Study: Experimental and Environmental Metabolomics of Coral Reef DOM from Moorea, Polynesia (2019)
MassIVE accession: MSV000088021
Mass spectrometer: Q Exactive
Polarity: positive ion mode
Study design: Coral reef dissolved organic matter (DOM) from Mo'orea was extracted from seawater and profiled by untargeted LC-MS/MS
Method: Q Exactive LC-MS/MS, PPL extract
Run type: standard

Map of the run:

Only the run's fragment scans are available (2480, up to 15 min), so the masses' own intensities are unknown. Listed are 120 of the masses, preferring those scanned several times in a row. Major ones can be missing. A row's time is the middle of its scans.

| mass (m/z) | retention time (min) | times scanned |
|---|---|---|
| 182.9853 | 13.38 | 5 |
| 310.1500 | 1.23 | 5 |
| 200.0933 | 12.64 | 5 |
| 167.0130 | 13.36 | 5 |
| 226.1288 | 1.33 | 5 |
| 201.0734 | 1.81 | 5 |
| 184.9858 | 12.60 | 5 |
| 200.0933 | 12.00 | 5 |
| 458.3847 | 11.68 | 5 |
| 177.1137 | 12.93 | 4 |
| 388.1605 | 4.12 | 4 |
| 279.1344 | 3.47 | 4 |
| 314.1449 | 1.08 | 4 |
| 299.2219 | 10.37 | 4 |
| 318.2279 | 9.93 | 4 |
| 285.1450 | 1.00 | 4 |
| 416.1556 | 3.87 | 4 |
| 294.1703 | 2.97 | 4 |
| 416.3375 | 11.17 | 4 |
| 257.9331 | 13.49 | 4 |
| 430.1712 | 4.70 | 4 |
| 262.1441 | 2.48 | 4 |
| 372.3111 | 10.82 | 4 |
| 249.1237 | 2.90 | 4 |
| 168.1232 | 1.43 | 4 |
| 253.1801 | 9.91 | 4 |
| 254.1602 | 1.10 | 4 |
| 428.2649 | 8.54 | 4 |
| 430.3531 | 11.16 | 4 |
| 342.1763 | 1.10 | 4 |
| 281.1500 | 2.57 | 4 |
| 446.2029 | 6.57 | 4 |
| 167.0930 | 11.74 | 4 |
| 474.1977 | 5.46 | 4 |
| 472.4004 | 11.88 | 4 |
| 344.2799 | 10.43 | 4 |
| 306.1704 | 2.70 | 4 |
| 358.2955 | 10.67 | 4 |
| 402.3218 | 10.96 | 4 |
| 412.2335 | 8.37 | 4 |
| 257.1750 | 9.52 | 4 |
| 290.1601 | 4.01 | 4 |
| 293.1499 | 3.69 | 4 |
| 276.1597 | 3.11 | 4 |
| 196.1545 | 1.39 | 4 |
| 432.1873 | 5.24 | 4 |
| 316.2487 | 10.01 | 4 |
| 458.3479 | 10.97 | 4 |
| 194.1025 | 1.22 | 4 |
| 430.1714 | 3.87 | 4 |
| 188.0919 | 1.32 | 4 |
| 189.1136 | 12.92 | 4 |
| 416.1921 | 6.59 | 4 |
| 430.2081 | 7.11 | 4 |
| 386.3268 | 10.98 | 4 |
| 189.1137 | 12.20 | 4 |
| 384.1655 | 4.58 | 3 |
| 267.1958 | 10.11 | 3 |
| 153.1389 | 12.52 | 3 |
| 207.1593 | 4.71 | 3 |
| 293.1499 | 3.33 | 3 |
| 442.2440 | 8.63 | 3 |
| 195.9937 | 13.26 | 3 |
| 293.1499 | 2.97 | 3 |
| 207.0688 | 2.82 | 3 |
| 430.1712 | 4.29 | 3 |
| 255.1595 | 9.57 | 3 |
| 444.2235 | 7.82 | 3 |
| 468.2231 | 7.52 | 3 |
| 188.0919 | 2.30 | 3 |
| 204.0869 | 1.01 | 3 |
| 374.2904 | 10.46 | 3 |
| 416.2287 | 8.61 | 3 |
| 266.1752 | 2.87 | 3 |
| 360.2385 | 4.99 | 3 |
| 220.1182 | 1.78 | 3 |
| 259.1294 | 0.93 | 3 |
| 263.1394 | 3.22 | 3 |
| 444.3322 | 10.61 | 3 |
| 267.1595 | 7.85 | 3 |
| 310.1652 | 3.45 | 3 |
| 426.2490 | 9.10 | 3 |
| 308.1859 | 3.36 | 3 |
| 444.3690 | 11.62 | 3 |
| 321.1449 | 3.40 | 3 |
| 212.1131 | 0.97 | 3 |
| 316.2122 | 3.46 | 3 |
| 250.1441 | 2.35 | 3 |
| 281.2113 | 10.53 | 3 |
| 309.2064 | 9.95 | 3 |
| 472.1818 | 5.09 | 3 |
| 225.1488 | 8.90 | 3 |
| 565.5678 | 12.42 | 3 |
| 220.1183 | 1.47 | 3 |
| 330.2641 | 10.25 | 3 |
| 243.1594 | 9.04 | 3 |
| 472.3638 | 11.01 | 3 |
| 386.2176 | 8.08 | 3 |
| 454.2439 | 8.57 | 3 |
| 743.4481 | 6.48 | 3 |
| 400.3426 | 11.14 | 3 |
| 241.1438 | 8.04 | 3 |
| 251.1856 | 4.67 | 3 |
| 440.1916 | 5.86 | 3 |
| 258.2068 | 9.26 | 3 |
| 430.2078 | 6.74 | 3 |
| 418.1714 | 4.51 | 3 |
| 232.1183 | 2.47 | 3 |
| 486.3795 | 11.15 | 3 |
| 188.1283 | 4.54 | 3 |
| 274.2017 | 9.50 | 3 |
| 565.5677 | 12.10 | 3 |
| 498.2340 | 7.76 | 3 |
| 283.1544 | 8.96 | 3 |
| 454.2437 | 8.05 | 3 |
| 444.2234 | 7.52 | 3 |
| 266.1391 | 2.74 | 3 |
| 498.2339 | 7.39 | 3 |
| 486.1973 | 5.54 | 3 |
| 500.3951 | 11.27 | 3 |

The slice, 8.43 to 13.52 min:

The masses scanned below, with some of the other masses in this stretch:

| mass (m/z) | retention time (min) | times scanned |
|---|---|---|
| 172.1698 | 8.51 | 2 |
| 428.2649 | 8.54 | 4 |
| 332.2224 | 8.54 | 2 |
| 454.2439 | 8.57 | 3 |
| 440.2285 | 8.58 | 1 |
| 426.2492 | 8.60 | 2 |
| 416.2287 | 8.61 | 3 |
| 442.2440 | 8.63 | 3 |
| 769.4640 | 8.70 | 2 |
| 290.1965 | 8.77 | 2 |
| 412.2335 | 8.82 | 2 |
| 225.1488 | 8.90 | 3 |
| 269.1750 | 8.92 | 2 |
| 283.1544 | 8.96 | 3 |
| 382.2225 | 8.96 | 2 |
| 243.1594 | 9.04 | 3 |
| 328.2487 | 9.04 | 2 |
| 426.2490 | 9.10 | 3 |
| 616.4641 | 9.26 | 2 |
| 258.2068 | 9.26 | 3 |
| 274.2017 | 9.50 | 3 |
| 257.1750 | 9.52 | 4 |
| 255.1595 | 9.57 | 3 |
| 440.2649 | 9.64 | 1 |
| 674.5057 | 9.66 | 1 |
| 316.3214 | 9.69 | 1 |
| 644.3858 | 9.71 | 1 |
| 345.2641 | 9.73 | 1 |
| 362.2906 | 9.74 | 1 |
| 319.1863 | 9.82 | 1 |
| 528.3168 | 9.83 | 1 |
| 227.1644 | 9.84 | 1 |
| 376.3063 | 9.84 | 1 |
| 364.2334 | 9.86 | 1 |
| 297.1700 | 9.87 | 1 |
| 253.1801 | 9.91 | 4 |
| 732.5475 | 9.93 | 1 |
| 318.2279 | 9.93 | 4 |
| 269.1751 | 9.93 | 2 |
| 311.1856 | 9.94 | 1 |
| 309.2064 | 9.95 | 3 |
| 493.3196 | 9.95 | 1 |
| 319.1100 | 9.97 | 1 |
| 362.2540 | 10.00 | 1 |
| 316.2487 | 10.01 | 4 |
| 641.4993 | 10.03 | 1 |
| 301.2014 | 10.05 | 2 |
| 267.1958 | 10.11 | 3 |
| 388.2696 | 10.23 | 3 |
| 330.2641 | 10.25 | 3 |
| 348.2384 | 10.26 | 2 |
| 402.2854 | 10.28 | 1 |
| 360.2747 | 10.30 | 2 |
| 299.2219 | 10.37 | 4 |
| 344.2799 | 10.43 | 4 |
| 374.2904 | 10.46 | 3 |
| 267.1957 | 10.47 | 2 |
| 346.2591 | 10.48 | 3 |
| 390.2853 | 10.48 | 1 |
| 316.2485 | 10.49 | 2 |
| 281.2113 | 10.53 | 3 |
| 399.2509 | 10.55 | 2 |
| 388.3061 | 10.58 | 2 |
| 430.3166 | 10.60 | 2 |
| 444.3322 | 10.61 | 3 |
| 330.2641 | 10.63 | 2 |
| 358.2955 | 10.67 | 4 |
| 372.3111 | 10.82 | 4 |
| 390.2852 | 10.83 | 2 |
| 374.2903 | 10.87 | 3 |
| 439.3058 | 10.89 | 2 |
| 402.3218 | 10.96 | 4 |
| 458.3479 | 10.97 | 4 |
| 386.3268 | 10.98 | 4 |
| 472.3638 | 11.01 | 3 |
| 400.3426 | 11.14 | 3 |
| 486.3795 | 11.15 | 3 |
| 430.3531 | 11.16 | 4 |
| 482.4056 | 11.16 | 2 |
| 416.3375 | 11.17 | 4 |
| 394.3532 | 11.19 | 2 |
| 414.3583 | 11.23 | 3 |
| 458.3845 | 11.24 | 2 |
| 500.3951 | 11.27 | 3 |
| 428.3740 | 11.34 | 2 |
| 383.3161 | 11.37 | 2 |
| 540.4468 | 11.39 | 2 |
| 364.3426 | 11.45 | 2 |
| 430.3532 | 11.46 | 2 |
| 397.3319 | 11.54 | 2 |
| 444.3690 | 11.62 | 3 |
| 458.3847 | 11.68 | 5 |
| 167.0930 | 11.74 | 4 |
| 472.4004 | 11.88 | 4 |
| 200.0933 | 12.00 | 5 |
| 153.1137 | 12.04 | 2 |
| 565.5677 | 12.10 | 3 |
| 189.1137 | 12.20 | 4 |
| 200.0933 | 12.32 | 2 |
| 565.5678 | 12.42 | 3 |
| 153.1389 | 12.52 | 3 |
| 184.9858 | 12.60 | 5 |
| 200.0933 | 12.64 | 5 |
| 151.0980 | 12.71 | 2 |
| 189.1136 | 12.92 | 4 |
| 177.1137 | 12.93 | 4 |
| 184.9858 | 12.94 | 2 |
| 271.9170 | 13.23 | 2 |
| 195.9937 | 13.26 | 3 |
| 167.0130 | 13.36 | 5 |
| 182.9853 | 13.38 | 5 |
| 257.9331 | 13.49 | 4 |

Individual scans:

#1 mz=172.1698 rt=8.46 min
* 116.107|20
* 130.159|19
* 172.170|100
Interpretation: C10H22NO+; most likely C10H21NO as [M+H]+. No structure assigned. Confidence 0.99.
Fragment ions:
- m/z 172.170 C10H22NO+ precursor
- m/z 130.159 C8H20N+ (C2H2O lost)
- m/z 116.107 C6H14NO+ (C4H8 lost)
Possible structures for C10H21NO [M+H]+ (probability):
- N,N-Dibutylacetamide, CCCCN(CCCC)C(C)=O 39%
- other 61%

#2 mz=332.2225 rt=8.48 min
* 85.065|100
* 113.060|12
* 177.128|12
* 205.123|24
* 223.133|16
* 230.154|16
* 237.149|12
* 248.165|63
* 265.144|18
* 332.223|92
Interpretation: Composition C20H30NO3+; not identified further. Confidence 1.00.
Fragment ions:
- m/z 332.223 C20H30NO3+ precursor
- m/z 248.165 C15H22NO2+ (C5H8O lost)
- m/z 237.149 C14H21O3+ (C6H9N lost)
- m/z 230.154 C15H20NO+
- m/z 223.133 C13H19O3+
- m/z 205.123 C13H17O2+
- m/z 177.128 C12H17O+
- m/z 113.060 C6H9O2+
- m/z 85.065 C5H9O+

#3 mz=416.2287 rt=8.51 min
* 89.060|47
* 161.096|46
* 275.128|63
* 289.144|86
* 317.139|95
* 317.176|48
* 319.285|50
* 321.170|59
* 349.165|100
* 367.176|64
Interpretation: C20H34NO8+; most likely C20H30O8 as [M+NH4]+. No structure assigned. Confidence 0.95.
Fragment ions:
- m/z 367.176 C19H27O7+
- m/z 349.165 C19H25O6+
- m/z 321.170 C18H25O5+
- m/z 317.176 C19H25O4+
- m/z 317.139 C18H21O5+
- m/z 289.144 C17H21O4+
- m/z 161.096 C11H13O+
- m/z 89.060 C4H9O2+

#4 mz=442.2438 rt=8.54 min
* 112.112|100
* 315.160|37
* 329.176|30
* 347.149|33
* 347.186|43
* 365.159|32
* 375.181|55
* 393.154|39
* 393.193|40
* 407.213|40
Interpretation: Composition C22H36NO8+; not identified further. Confidence 0.98.
Fragment ions:
- m/z 375.181 C21H27O6+
- m/z 365.159 C19H25O7+
- m/z 347.186 C20H27O5+
- m/z 347.149 C19H23O6+
- m/z 329.176 C20H25O4+
- m/z 315.160 C19H23O4+

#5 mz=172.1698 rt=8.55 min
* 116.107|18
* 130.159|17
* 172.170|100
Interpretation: C10H22NO+; most likely C10H21NO as [M+H]+. No structure assigned. Confidence 0.98. Likely class: Carboxylic acids and derivatives.
Fragment ions:
- m/z 172.170 C10H22NO+ precursor
- m/z 130.159 C8H20N+ (C2H2O lost)
- m/z 116.107 C6H14NO+ (C4H8 lost)
Possible structures for C10H21NO [M+H]+ (probability):
- N,N-Dibutylacetamide, CCCCN(CCCC)C(C)=O 17%
- other 83%

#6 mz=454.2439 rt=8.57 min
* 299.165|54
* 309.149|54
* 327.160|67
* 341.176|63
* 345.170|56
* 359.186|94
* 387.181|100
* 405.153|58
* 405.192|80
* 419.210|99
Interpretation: C23H36NO8+; most likely C23H32O8 as [M+NH4]+. No structure assigned. Confidence 0.94.
Fragment ions:
- m/z 405.192 C22H29O7+
- m/z 387.181 C22H27O6+
- m/z 359.186 C21H27O5+
- m/z 345.170 C20H25O5+
- m/z 341.176 C21H25O4+
- m/z 327.160 C20H23O4+
- m/z 309.149 C20H21O3+

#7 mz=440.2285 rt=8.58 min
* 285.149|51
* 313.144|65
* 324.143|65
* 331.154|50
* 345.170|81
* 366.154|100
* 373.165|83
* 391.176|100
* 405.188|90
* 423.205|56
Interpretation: C22H34NO8+; most likely C22H30O8 as [M+NH4]+. No structure assigned. Confidence 0.94.
Fragment ions:
- m/z 391.176 C21H27O7+
- m/z 373.165 C21H25O6+
- m/z 345.170 C20H25O5+
- m/z 331.154 C19H23O5+
- m/z 313.144 C19H21O4+

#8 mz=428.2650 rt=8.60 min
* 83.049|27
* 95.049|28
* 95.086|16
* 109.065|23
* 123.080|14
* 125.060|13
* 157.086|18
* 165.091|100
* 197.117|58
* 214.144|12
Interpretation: Composition C22H38NO7+; not identified further. Confidence 1.00.
Fragment ions:
- m/z 214.144 C11H20NO3+
- m/z 197.117 C11H17O3+
- m/z 165.091 C10H13O2+
- m/z 157.086 C8H13O3+
- m/z 125.060 C7H9O2+
- m/z 123.080 C8H11O+
- m/z 109.065 C7H9O+
- m/z 95.086 C7H11+
- m/z 95.049 C6H7O+
- m/z 83.049 C5H7O+

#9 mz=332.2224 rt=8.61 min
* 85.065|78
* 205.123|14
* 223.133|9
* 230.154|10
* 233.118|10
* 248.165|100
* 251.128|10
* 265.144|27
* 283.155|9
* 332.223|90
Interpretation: Composition C20H30NO3+; not identified further. Confidence 1.00.
Fragment ions:
- m/z 332.223 C20H30NO3+ precursor
- m/z 248.165 C15H22NO2+ (C5H8O lost)
- m/z 233.118 C14H17O3+ (C6H13N lost)
- m/z 230.154 C15H20NO+
- m/z 223.133 C13H19O3+
- m/z 205.123 C13H17O2+
- m/z 85.065 C5H9O+

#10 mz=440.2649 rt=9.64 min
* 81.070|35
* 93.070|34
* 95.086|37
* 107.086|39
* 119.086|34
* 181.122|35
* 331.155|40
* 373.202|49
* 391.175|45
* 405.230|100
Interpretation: C23H38NO7+; most likely C23H34O7 as [M+NH4]+. No structure assigned. Confidence 0.99.
Fragment ions:
- m/z 373.202 C22H29O5+
- m/z 181.122 C11H17O2+
- m/z 119.086 C9H11+
- m/z 107.086 C8H11+
- m/z 95.086 C7H11+
- m/z 93.070 C7H9+
- m/z 81.070 C6H9+

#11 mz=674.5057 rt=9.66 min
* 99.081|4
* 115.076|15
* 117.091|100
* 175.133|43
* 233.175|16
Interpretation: Likely PPG (11), CC(O)COC(C)COC(C)COC(C)COC(C)COC(C)COC(C)COC(C)COC(C)COC(C)COC(C)CO (C33H68O12, [M+NH4]+). Confidence 0.71. Likely class: Organooxygen compounds.
Fragment ions:
- m/z 233.175 C12H25O4+
- m/z 175.133 C9H19O3+
- m/z 117.091 C6H13O2+
- m/z 115.076 C6H11O2+
- m/z 99.081 C6H11O+
Possible structures for C33H68O12 [M+NH4]+ (probability):
- PPG (11), CC(O)COC(C)COC(C)COC(C)COC(C)COC(C)COC(C)COC(C)COC(C)COC(C)COC(C)CO 71%
- other 29%

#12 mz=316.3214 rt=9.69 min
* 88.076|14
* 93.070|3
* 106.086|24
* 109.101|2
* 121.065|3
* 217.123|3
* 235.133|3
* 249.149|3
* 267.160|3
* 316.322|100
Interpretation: Ion formula probably C19H42NO2+. Confidence 0.85.
Fragment ions:
- m/z 316.322 C19H42NO2+ precursor
- m/z 109.101 C8H13+
- m/z 106.086 C4H12NO2+
- m/z 93.070 C7H9+
- m/z 88.076 C4H10NO+

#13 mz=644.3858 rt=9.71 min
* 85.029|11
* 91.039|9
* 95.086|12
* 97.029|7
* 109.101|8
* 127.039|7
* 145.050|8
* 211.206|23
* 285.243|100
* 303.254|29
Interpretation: Ion formula probably C29H58NO14+.
Fragment ions:
- m/z 303.254 C17H35O4+
- m/z 285.243 C17H33O3+
- m/z 211.206 C14H27O+
- m/z 145.050 C6H9O4+
- m/z 127.039 C6H7O3+
- m/z 109.101 C8H13+
- m/z 97.029 C5H5O2+
- m/z 95.086 C7H11+
- m/z 91.039 C3H7O3+
- m/z 85.029 C4H5O2+

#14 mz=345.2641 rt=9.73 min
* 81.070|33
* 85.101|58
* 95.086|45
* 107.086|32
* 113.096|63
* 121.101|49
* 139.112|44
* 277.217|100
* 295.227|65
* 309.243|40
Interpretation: A weak lead: FA 18:1;O3 methyl ester, C19H36O5, [M+H]+. Confidence 0.54.
Fragment ions:
- m/z 309.243 C19H33O3+ (2 H2O lost)
- m/z 295.227 C18H31O3+
- m/z 277.217 C18H29O2+
- m/z 139.112 C9H15O+
- m/z 121.101 C9H13+
- m/z 113.096 C7H13O+
- m/z 107.086 C8H11+
- m/z 95.086 C7H11+
- m/z 85.101 C6H13+
- m/z 81.070 C6H9+

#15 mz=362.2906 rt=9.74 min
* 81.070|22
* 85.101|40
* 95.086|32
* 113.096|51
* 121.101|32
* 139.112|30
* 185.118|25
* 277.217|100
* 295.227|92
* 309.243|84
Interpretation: Comes out with scan 14, and the two masses fit one molecule, C19H36O5, as [M+H]+ there and [M+NH4]+ here. A weak lead: FA 18:1;O3 methyl ester, C19H36O5, [M+NH4]+. Confidence 0.56.
Fragment ions:
- m/z 309.243 C19H33O3+ (2 H2O + NH3 lost)
- m/z 295.227 C18H31O3+
- m/z 277.217 C18H29O2+
- m/z 185.118 C10H17O3+
- m/z 139.112 C9H15O+
- m/z 121.101 C9H13+
- m/z 113.096 C7H13O+
- m/z 95.086 C7H11+
- m/z 85.101 C6H13+
- m/z 81.070 C6H9+

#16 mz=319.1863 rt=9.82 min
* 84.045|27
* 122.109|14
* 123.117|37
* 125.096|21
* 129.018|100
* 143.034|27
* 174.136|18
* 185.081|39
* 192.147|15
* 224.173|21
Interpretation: Low-mass fragments fit 143.034 C6H7O4+, 129.018 C5H5O4+, 125.096 C8H13O+, 123.117 C9H15+, 84.045 C4H6NO+. Commonly read as 84.045 (glutamate or glutamine fragment), though other structures fit.

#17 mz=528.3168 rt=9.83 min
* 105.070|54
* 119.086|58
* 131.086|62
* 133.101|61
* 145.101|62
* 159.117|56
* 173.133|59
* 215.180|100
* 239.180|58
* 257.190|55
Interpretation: Ion formula probably C27H46NO9+. Confidence 0.60.
Fragment ions:
- m/z 257.190 C18H25O+
- m/z 239.180 C18H23+
- m/z 215.180 C16H23+
- m/z 173.133 C13H17+
- m/z 159.117 C12H15+
- m/z 145.101 C11H13+
- m/z 133.101 C10H13+
- m/z 131.086 C10H11+
- m/z 119.086 C9H11+
- m/z 105.070 C8H9+

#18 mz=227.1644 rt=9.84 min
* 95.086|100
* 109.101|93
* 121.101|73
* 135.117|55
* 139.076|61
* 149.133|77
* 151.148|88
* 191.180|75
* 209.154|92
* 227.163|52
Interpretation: Precursor loses H2O to 209.154. Low-mass fragments fit 151.148 C11H19+, 149.133 C11H17+, 139.076 C8H11O2+, 135.117 C10H15+, 121.101 C9H13+, 109.101 C8H13+, 95.086 C7H11+.

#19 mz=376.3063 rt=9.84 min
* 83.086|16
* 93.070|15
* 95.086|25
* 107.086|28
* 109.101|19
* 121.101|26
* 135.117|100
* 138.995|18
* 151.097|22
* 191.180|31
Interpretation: C20H42NO5+; most likely C20H38O5 as [M+NH4]+. No structure assigned. Confidence 0.87.
Fragment ions:
- m/z 191.180 C14H23+
- m/z 151.097 C6H15O4+
- m/z 135.117 C10H15+
- m/z 121.101 C9H13+
- m/z 109.101 C8H13+
- m/z 107.086 C8H11+
- m/z 95.086 C7H11+
- m/z 93.070 C7H9+
- m/z 83.086 C6H11+

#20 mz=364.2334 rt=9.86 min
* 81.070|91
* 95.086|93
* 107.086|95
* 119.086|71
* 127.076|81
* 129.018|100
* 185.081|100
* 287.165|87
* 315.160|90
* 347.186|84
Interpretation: Ion formula probably C17H34NO7+. Confidence 0.54.
Fragment ions:
- m/z 185.081 C9H13O4+
- m/z 129.018 C5H5O4+
- m/z 127.076 C7H11O2+
- m/z 119.086 C9H11+
- m/z 107.086 C8H11+
- m/z 95.086 C7H11+
- m/z 81.070 C6H9+

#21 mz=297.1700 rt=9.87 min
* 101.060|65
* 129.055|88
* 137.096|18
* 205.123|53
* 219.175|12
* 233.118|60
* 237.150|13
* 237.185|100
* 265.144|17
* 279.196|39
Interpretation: C16H25O5+; most likely C16H24O5 as [M+H]+. No structure assigned. Confidence 0.90.
Fragment ions:
- m/z 265.144 C15H21O4+ (CH4O lost)
- m/z 237.150 C14H21O3+ (C2H4O2 lost)
- m/z 233.118 C14H17O3+
- m/z 219.175 C15H23O+ (CH2O4 lost)
- m/z 205.123 C13H17O2+ (C3H8O3 lost)
- m/z 137.096 C9H13O+
- m/z 129.055 C6H9O3+
- m/z 101.060 C5H9O2+

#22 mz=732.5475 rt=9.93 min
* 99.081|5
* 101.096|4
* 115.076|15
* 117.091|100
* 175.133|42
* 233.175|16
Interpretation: Likely PPG (12), CC(O)COC(C)COC(C)COC(C)COC(C)COC(C)COC(C)COC(C)COC(C)COC(C)COC(C)COC(C)CO (C36H74O13, [M+NH4]+). Confidence 0.89.
Fragment ions:
- m/z 233.175 C12H25O4+
- m/z 175.133 C9H19O3+
- m/z 117.091 C6H13O2+
- m/z 115.076 C6H11O2+
- m/z 101.096 C6H13O+
- m/z 99.081 C6H11O+
Possible structures for C36H74O13 [M+NH4]+ (probability):
- PPG (12), CC(O)COC(C)COC(C)COC(C)COC(C)COC(C)COC(C)COC(C)COC(C)COC(C)COC(C)COC(C)CO 89%
- other 11%

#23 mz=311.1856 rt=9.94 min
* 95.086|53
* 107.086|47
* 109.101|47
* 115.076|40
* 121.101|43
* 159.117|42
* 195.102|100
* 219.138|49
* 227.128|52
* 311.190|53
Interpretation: Ranked ion formulas (unconfirmed): C17H27O5+, score 0.54. Assuming C17H27O5+: assigned product ions: 227.128 C12H19O4+, 219.138 C14H19O2+, 195.102 C11H15O3+, 159.117 C12H15+, 121.101 C9H13+, 115.076 C6H11O2+, 109.101 C8H13+, 107.086 C8H11+, 95.086 C7H11+. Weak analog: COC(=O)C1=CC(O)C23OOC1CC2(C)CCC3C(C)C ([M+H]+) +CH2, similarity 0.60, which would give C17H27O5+.

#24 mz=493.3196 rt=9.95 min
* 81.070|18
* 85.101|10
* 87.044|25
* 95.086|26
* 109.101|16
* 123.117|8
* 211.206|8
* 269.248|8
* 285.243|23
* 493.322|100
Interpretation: Ranked ion formulas (unconfirmed): C25H49O7S+, score 0.80. If right, neutral C25H48O7S, [M+H]+. Assuming C25H49O7S+: assigned product ions: 285.243 C17H33O3+, 269.248 C17H33O2+, 211.206 C14H27O+, 123.117 C9H15+, 109.101 C8H13+, 95.086 C7H11+, 87.044 C4H7O2+, 85.101 C6H13+, 81.070 C6H9+.

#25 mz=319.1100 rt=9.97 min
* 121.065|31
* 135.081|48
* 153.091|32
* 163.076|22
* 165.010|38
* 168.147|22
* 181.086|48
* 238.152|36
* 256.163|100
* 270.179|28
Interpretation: Low-mass fragments fit 153.091 C9H13O2+, 135.081 C9H11O+, 121.065 C8H9O+.

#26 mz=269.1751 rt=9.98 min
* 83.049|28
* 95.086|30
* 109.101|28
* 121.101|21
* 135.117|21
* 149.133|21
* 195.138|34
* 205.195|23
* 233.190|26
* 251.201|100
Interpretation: Composition C15H25O4+; not identified further. Possibly formed in the source. Confidence 0.98.
Fragment ions:
- m/z 195.138 C12H19O2+ (C3H6O2 lost)
- m/z 149.133 C11H17+
- m/z 135.117 C10H15+
- m/z 121.101 C9H13+
- m/z 109.101 C8H13+
- m/z 95.086 C7H11+
- m/z 83.049 C5H7O+

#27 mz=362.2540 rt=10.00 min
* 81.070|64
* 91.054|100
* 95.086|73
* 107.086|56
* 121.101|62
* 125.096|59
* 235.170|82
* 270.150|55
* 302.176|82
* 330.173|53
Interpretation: C18H36NO6+; most likely C18H32O6 as [M+NH4]+. No structure assigned. A better scan would help confirm this. Confidence 0.76.
Fragment ions:
- m/z 235.170 C15H23O2+
- m/z 125.096 C8H13O+
- m/z 121.101 C9H13+
- m/z 107.086 C8H11+
- m/z 95.086 C7H11+
- m/z 91.054 C7H7+
- m/z 81.070 C6H9+

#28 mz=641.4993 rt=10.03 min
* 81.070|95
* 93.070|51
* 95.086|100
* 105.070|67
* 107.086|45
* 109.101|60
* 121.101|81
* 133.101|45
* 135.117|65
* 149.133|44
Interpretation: C37H69O8+; most likely C37H68O8 as [M+H]+. No structure assigned. Confidence 0.89.
Fragment ions:
- m/z 149.133 C11H17+
- m/z 135.117 C10H15+
- m/z 133.101 C10H13+
- m/z 121.101 C9H13+
- m/z 109.101 C8H13+
- m/z 107.086 C8H11+
- m/z 105.070 C8H9+
- m/z 95.086 C7H11+
- m/z 93.070 C7H9+
- m/z 81.070 C6H9+

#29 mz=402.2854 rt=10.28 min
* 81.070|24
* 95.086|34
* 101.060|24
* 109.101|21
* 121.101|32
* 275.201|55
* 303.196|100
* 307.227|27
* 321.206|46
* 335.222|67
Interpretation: C21H40NO6+; most likely C21H36O6 as [M+NH4]+. No structure assigned. Confidence 0.99.
Fragment ions:
- m/z 335.222 C20H31O4+
- m/z 321.206 C19H29O4+
- m/z 307.227 C19H31O3+
- m/z 303.196 C19H27O3+
- m/z 275.201 C18H27O2+
- m/z 121.101 C9H13+
- m/z 109.101 C8H13+
- m/z 101.060 C5H9O2+
- m/z 95.086 C7H11+
- m/z 81.070 C6H9+

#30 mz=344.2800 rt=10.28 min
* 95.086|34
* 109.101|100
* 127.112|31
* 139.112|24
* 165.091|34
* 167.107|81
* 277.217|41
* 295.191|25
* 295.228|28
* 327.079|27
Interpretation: C19H38NO4+; most likely C19H34O4 as [M+NH4]+. No structure assigned. Confidence 0.99.
Fragment ions:
- m/z 295.228 C18H31O3+
- m/z 277.217 C18H29O2+
- m/z 167.107 C10H15O2+
- m/z 165.091 C10H13O2+
- m/z 139.112 C9H15O+
- m/z 127.112 C8H15O+
- m/z 109.101 C8H13+
- m/z 95.086 C7H11+

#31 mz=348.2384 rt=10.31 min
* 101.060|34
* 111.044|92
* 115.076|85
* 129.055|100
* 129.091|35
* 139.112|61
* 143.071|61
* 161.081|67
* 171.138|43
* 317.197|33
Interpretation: C17H34NO6+; most likely C17H30O6 as [M+NH4]+. No structure assigned. Confidence 0.96. Likely class: Fatty Acyls.
Fragment ions:
- m/z 317.197 C16H29O6+ (CH5N lost)
- m/z 171.138 C10H19O2+
- m/z 161.081 C7H13O4+
- m/z 143.071 C7H11O3+
- m/z 139.112 C9H15O+
- m/z 129.091 C7H13O2+
- m/z 129.055 C6H9O3+
- m/z 115.076 C6H11O2+
- m/z 111.044 C6H7O2+
- m/z 101.060 C5H9O2+

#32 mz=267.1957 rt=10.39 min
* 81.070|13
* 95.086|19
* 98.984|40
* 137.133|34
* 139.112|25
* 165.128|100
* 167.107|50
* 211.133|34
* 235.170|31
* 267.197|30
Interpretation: Composition C16H27O3+; not identified further. Possibly formed in the source. Confidence 1.00.
Fragment ions:
- m/z 267.197 C16H27O3+ precursor
- m/z 235.170 C15H23O2+ (CH4O lost)
- m/z 211.133 C12H19O3+ (C4H8 lost)
- m/z 167.107 C10H15O2+
- m/z 165.128 C11H17O+
- m/z 139.112 C9H15O+
- m/z 137.133 C10H17+
- m/z 95.086 C7H11+
- m/z 81.070 C6H9+

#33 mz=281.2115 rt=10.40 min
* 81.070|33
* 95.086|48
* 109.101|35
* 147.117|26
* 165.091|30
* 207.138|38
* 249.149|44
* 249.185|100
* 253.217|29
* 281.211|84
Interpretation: Composition C17H29O3+; not identified further. Confidence 1.00.
Fragment ions:
- m/z 281.211 C17H29O3+ precursor
- m/z 253.217 C16H29O2+ (CO lost)
- m/z 249.185 C16H25O2+ (CH4O lost)
- m/z 207.138 C13H19O2+ (C4H10O lost)
- m/z 165.091 C10H13O2+
- m/z 147.117 C11H15+
- m/z 109.101 C8H13+
- m/z 95.086 C7H11+
- m/z 81.070 C6H9+

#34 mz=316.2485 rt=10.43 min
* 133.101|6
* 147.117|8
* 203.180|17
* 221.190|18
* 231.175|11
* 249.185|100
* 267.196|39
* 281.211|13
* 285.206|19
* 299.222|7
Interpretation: Composition C17H34NO4+; not identified further. Confidence 1.00.
Fragment ions:
- m/z 299.222 C17H31O4+ (NH3 lost)
- m/z 285.206 C16H29O4+ (CH5N lost)
- m/z 281.211 C17H29O3+ (H2O + NH3 lost)
- m/z 267.196 C16H27O3+
- m/z 249.185 C16H25O2+
- m/z 231.175 C16H23O+
- m/z 221.190 C15H25O+
- m/z 203.180 C15H23+
- m/z 147.117 C11H15+
- m/z 133.101 C10H13+

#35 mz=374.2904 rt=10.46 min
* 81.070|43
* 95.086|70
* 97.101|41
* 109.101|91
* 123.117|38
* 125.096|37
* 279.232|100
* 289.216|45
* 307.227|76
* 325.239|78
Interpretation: C20H40NO5+; most likely C20H36O5 as [M+NH4]+. No structure assigned. Confidence 0.97.
Fragment ions:
- m/z 307.227 C19H31O3+
- m/z 289.216 C19H29O2+
- m/z 279.232 C18H31O2+
- m/z 125.096 C8H13O+
- m/z 123.117 C9H15+
- m/z 109.101 C8H13+
- m/z 97.101 C7H13+
- m/z 95.086 C7H11+
- m/z 81.070 C6H9+

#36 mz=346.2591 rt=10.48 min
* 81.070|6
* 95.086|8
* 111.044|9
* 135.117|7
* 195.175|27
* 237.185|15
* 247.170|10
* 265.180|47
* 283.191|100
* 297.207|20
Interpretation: C18H36NO5+; most likely C18H32O5 as [M+NH4]+. No structure assigned. Confidence 0.98.
Fragment ions:
- m/z 297.207 C17H29O4+
- m/z 283.191 C16H27O4+
- m/z 265.180 C16H25O3+
- m/z 247.170 C16H23O2+
- m/z 237.185 C15H25O2+
- m/z 195.175 C13H23O+
- m/z 135.117 C10H15+
- m/z 111.044 C6H7O2+
- m/z 95.086 C7H11+
- m/z 81.070 C6H9+

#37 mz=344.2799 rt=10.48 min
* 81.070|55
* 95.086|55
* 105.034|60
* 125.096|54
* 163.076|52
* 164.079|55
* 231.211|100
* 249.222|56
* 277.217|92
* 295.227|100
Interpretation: Composition C19H38NO4+; not identified further. Confidence 1.00.
Fragment ions:
- m/z 295.227 C18H31O3+
- m/z 277.217 C18H29O2+
- m/z 249.222 C17H29O+
- m/z 231.211 C17H27+
- m/z 163.076 C10H11O2+
- m/z 125.096 C8H13O+
- m/z 105.034 C7H5O+
- m/z 95.086 C7H11+
- m/z 81.070 C6H9+

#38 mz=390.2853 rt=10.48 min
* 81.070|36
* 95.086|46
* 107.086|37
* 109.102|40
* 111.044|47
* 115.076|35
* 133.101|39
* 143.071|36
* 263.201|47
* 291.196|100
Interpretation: C20H40NO6+; most likely C20H36O6 as [M+NH4]+. No structure assigned. Confidence 0.98.
Fragment ions:
- m/z 291.196 C18H27O3+
- m/z 263.201 C17H27O2+
- m/z 143.071 C7H11O3+
- m/z 133.101 C10H13+
- m/z 115.076 C6H11O2+
- m/z 111.044 C6H7O2+
- m/z 109.102 C8H13+
- m/z 107.086 C8H11+
- m/z 95.086 C7H11+
- m/z 81.070 C6H9+

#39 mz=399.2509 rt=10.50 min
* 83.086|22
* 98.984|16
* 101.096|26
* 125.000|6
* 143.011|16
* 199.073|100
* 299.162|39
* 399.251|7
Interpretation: Level 2: Tri(butoxyethyl)phosphate | C18H39O7P | [M+H]+ | C(CCC)OCCOP(=O)(OCCOCCCC)OCCOCCCC. (Organic phosphoric acids and derivatives).
Fragment ions:
- m/z 399.251 C18H40O7P+ precursor
- m/z 299.162 C12H28O6P+ (*OP(=O)(OCCOCCCC)OCCOCCCC)
- m/z 199.073 C6H16O5P+
- m/z 143.011 C2H8O5P+
- m/z 125.000 C2H6O4P+
- m/z 101.096 C6H13O+ (*CCOCCCC)
- m/z 98.984 H4O4P+
- m/z 83.086 C6H11+

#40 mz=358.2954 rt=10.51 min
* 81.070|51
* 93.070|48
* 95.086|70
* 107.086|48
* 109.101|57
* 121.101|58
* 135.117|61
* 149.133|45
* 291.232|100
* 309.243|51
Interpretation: C20H40NO4+; most likely C20H36O4 as [M+NH4]+. No structure assigned. Confidence 0.92.
Fragment ions:
- m/z 309.243 C19H33O3+
- m/z 291.232 C19H31O2+
- m/z 149.133 C11H17+
- m/z 135.117 C10H15+
- m/z 121.101 C9H13+
- m/z 109.101 C8H13+
- m/z 107.086 C8H11+
- m/z 95.086 C7H11+
- m/z 93.070 C7H9+
- m/z 81.070 C6H9+

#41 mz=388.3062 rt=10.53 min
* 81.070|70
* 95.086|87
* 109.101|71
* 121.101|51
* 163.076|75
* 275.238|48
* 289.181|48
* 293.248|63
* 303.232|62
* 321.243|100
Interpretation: C21H42NO5+; most likely C21H38O5 as [M+NH4]+. No structure assigned. Confidence 0.97.
Fragment ions:
- m/z 321.243 C20H33O3+
- m/z 303.232 C20H31O2+
- m/z 293.248 C19H33O2+
- m/z 275.238 C19H31O+
- m/z 163.076 C10H11O2+
- m/z 121.101 C9H13+
- m/z 109.101 C8H13+
- m/z 95.086 C7H11+
- m/z 81.070 C6H9+

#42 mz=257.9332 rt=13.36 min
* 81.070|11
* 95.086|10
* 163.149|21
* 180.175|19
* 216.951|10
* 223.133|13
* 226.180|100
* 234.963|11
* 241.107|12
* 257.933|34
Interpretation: Not annotated.

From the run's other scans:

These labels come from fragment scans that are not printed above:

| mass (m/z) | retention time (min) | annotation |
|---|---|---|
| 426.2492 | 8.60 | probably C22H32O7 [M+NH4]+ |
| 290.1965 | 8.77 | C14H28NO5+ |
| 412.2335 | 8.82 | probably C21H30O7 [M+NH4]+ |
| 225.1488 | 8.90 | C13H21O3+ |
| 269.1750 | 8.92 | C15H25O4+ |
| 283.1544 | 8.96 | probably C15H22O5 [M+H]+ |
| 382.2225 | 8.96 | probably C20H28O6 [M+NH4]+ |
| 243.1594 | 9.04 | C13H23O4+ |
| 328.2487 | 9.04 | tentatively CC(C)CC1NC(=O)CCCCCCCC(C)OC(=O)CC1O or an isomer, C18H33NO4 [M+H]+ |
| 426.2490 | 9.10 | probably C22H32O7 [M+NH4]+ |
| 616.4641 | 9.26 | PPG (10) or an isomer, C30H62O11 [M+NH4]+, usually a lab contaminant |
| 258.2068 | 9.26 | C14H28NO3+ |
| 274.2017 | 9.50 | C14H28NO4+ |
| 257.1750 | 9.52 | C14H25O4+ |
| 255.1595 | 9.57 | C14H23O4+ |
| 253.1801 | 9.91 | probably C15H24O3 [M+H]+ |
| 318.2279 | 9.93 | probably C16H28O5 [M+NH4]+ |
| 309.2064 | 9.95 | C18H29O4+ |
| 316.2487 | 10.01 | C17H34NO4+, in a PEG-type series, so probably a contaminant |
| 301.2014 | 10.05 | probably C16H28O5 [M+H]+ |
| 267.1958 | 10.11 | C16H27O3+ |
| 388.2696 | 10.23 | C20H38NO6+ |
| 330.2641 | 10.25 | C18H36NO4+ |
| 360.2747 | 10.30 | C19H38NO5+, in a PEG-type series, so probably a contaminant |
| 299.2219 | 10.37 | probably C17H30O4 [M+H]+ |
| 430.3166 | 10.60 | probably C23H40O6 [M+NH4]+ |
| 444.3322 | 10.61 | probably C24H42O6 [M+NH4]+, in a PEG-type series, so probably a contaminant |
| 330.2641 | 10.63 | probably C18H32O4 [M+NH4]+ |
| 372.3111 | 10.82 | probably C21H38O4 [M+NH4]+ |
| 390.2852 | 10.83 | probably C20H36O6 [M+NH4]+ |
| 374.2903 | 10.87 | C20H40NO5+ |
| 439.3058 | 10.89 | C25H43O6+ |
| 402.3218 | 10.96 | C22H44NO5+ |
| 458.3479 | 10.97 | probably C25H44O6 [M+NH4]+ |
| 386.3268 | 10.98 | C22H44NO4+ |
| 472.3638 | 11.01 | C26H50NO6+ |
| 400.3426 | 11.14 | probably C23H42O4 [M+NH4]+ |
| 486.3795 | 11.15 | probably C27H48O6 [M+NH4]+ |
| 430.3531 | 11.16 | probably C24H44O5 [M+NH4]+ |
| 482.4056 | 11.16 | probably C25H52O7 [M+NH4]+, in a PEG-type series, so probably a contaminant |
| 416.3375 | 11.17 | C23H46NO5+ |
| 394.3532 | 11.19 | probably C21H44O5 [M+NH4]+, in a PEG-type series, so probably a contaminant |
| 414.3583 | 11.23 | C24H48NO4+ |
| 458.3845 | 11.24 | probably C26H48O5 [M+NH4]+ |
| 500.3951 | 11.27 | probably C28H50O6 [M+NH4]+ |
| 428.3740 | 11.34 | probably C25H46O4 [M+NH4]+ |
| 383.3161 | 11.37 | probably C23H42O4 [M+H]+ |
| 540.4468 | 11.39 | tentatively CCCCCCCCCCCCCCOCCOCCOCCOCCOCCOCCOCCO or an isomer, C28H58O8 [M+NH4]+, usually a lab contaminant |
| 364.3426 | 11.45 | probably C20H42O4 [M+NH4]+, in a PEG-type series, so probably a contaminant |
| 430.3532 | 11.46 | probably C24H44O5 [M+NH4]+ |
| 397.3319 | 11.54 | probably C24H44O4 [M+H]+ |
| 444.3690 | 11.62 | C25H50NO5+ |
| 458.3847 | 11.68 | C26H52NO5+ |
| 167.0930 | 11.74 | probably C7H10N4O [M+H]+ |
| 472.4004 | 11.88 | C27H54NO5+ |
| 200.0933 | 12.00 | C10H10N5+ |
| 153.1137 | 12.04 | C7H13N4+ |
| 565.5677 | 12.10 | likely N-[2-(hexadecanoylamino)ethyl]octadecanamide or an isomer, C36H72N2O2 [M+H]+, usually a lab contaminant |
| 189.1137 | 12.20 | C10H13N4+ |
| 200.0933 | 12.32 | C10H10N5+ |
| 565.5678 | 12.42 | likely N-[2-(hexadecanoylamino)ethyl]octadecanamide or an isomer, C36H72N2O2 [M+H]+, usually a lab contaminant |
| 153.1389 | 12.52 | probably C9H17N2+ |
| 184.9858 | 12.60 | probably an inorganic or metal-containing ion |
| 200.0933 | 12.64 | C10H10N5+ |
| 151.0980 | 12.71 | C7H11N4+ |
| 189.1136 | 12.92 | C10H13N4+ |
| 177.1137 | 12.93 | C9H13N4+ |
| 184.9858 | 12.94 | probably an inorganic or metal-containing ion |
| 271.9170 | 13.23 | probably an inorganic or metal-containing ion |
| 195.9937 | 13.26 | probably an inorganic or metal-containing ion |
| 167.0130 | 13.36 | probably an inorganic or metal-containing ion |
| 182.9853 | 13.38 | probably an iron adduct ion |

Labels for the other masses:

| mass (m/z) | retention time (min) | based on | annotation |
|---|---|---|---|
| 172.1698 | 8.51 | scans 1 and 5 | probably C10H21NO [M+H]+ |
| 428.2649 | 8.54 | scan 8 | C22H38NO7+ |
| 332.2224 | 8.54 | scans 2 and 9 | C20H30NO3+ |
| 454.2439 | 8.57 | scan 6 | probably C23H32O8 [M+NH4]+ |
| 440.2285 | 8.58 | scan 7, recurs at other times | probably C22H30O8 [M+NH4]+ (perhaps background, or a peak's tail) |
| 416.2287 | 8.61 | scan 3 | probably C20H30O8 [M+NH4]+ |
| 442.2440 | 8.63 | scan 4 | C22H36NO8+ |
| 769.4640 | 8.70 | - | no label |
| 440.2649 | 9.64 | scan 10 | probably C23H34O7 [M+NH4]+ |
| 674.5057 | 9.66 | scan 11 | likely PPG (11), C33H68O12 [M+NH4]+, usually a lab contaminant |
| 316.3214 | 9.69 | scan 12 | tentatively C19H42NO2+ |
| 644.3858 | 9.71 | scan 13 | tentatively C29H58NO14+ |
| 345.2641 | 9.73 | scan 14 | tentatively FA 18:1;O3 methyl ester, C19H36O5 [M+H]+ |
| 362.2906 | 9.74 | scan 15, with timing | probably [M+NH4]+ of the molecule that gives 345.2641 (tentatively FA 18:1;O3 methyl ester) |
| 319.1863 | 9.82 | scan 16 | no label |
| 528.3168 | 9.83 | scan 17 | tentatively C27H46NO9+ |
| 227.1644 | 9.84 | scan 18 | no label |
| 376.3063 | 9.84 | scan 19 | probably C20H38O5 [M+NH4]+ |
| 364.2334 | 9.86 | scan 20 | tentatively C17H34NO7+ |
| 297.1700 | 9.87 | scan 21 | probably C16H24O5 [M+H]+ |
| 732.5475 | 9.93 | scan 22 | likely PPG (12), C36H74O13 [M+NH4]+, usually a lab contaminant |
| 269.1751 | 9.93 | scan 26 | C15H25O4+ |
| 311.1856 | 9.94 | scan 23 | no label |
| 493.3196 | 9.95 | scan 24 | no label |
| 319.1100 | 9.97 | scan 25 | no label |
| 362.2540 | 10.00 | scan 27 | probably C18H32O6 [M+NH4]+ |
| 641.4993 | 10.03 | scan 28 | probably C37H68O8 [M+H]+ |
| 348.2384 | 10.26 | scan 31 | probably C17H30O6 [M+NH4]+ |
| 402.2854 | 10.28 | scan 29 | probably C21H36O6 [M+NH4]+ |
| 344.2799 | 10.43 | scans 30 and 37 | probably C19H34O4 [M+NH4]+ |
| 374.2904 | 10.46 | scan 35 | probably C20H36O5 [M+NH4]+ |
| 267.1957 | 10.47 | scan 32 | C16H27O3+ |
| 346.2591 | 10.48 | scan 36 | probably C18H32O5 [M+NH4]+ |
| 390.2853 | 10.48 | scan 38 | probably C20H36O6 [M+NH4]+ |
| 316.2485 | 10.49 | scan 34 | C17H34NO4+, in a PEG-type series, so probably a contaminant |
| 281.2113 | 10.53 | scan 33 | C17H29O3+ |
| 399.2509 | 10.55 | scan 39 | putatively Tri(butoxyethyl)phosphate, C18H39O7P [M+H]+, usually a lab contaminant |
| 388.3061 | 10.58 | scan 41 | probably C21H38O5 [M+NH4]+ |
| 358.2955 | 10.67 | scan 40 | probably C20H36O4 [M+NH4]+ |
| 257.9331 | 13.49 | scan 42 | no label |

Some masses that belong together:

- At 9.73 min, 2 masses probably come from one molecule, tentatively FA 18:1;O3 methyl ester (C19H36O5): 345.2641 [M+H]+ and 362.2906 [M+NH4]+.